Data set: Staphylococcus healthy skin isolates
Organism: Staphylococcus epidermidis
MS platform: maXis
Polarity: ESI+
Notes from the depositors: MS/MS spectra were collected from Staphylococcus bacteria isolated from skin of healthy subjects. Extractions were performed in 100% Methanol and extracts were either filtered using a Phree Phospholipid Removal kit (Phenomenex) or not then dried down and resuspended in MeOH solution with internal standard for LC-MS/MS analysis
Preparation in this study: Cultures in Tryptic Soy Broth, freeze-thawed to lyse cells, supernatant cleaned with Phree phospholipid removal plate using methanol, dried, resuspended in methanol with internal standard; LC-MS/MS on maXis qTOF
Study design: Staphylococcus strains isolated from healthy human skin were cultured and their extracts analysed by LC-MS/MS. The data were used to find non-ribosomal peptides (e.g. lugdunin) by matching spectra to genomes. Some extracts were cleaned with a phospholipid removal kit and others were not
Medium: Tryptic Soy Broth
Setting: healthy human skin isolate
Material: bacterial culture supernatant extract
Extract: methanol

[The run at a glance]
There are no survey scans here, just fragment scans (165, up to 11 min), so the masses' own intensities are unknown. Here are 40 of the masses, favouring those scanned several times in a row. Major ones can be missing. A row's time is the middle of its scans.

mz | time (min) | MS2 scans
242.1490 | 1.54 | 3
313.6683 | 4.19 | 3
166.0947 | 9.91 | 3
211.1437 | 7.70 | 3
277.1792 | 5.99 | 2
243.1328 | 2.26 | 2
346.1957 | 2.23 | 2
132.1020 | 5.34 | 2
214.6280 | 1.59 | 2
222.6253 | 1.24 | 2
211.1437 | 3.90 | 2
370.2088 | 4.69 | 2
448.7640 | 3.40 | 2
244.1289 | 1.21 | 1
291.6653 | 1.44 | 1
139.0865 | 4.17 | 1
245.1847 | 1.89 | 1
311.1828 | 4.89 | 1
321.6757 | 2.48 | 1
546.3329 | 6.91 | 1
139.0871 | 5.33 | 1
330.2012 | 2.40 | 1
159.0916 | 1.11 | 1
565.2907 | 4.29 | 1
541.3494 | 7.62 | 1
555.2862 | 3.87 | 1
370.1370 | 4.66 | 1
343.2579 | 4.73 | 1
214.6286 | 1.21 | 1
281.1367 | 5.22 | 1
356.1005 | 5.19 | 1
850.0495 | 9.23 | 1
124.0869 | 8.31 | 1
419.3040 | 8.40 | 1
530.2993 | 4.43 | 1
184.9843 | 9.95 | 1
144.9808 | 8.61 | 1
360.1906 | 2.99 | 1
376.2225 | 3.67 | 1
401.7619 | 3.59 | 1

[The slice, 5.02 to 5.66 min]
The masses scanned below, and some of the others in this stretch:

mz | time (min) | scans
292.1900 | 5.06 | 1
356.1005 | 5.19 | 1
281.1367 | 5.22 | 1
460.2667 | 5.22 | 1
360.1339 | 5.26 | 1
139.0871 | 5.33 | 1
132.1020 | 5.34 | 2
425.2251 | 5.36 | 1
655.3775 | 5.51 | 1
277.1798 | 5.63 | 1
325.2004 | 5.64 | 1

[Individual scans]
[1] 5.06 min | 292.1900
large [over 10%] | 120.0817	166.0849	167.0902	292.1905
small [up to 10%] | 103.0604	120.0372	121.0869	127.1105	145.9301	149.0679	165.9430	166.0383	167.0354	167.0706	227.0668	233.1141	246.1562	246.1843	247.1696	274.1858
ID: [M+H]+ of C17H25NO3; best candidate, uncertain: Phe-C8:0, CCCCCCCC(=O)NC(Cc1ccccc1)C(=O)O. Likely class: Carboxylic acids and derivatives.
Assigned peaks: 120.0817: C8H10N+; 127.1105: C8H15O+; 166.0849: C9H12NO2+; 246.1843: C16H24NO+ (loss of CH2O2); 292.1905: precursor
Possible structures for C17H25NO3 [M+H]+ (probability): Phe-C8:0, CCCCCCCC(=O)NC(Cc1ccccc1)C(=O)O (0.54); other (0.46)

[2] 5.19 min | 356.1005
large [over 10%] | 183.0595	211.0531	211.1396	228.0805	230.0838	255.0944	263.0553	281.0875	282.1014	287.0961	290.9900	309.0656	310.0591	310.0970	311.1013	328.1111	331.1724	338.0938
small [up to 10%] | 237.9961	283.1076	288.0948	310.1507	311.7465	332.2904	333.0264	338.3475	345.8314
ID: Ion C21H14N3O3+, likely [M+H]+ of C21H13N3O3; structure open. A better scan would help confirm this.
Assigned peaks: 228.0805: C17H10N+; 255.0944: C18H11N2+; 282.1014: C19H12N3+ (loss of C2H2O3); 310.0970: C20H12N3O+ (loss of CH2O2); 328.1111: C20H14N3O2+ (loss of CO); 338.0938: C21H12N3O2+ (loss of H2O)
Possible structures for C21H13N3O3 [M+H]+ (probability): O=C(O)c1cc2c([nH]c3ccccc32)c(=O)c(-c2c[nH]c3ccccc23)n1 (0.27); Pityriacitrin B, O=C(O)c1cc2c([nH]c3ccccc32)c(C(=O)c2c[nH]c3ccccc23)n1 (0.03); other (0.70)

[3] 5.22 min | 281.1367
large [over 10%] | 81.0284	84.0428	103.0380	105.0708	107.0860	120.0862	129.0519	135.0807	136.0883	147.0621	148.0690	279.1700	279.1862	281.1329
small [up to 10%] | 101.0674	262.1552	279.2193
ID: The ion is C15H21O5+. A better scan would help confirm this.
Assigned peaks: 103.0380: C4H7O3+; 105.0708: C8H9+; 107.0860: C8H11+; 135.0807: C9H11O+
Possible structures for C15H22O6 [M+H-H2O]+ (probability): Cc1ccc(C2OC(CO)C(O)C(C(O)CO)O2)cc1C (0.09); Cc1ccc(C2OCC(O)C(C(O)C(O)CO)O2)cc1C (0.05); other (0.86)

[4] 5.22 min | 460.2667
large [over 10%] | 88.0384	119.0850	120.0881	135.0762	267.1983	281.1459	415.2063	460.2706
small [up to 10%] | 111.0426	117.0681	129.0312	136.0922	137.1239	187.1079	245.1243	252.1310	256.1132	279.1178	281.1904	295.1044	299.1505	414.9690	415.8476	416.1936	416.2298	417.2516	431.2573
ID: Losses from the precursor: C2H7N to 415.2063. Fragments with one fitting formula: 88.0384 C3H6NO2+.

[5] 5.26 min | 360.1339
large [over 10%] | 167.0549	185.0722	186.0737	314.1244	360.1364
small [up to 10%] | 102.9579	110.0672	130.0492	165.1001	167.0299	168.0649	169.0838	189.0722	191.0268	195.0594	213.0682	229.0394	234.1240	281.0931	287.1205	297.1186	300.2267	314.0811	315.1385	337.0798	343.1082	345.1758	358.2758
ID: Ion formula probably C21H18N3O3+.

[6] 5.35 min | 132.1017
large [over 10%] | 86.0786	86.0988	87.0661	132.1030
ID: Ion C6H14NO2+, likely [M+H]+ of C6H13NO2; structure open.

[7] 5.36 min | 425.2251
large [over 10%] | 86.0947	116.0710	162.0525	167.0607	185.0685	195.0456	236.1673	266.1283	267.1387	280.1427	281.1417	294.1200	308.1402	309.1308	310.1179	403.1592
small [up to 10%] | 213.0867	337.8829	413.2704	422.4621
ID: Fragments with one fitting formula: 116.0710 C5H10NO2+, 86.0947 C5H12N+. Commonly read as 86.0947 (leucine or isoleucine immonium), though other structures fit.

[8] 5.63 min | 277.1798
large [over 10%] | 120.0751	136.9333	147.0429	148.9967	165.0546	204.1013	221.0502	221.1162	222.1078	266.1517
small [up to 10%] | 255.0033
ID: Ion formula probably C17H25O3+.
Assigned peaks: 147.0429: C9H7O2+; 165.0546: C9H9O3+; 221.1162: C13H17O3+ (loss of C4H8)

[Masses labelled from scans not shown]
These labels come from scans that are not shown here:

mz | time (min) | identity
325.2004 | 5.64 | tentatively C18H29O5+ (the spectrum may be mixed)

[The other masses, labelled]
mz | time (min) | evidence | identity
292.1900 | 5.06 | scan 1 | tentatively Phe-C8:0, C17H25NO3 [M+H]+
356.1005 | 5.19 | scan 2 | probably C21H13N3O3 [M+H]+
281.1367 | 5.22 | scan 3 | probably C15H21O5+
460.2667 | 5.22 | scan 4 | unknown
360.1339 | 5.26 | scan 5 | tentatively C21H18N3O3+
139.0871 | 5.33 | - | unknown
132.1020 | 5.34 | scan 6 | probably C6H13NO2 [M+H]+
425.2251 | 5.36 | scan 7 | unknown
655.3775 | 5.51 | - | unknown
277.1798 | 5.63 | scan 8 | tentatively C17H25O3+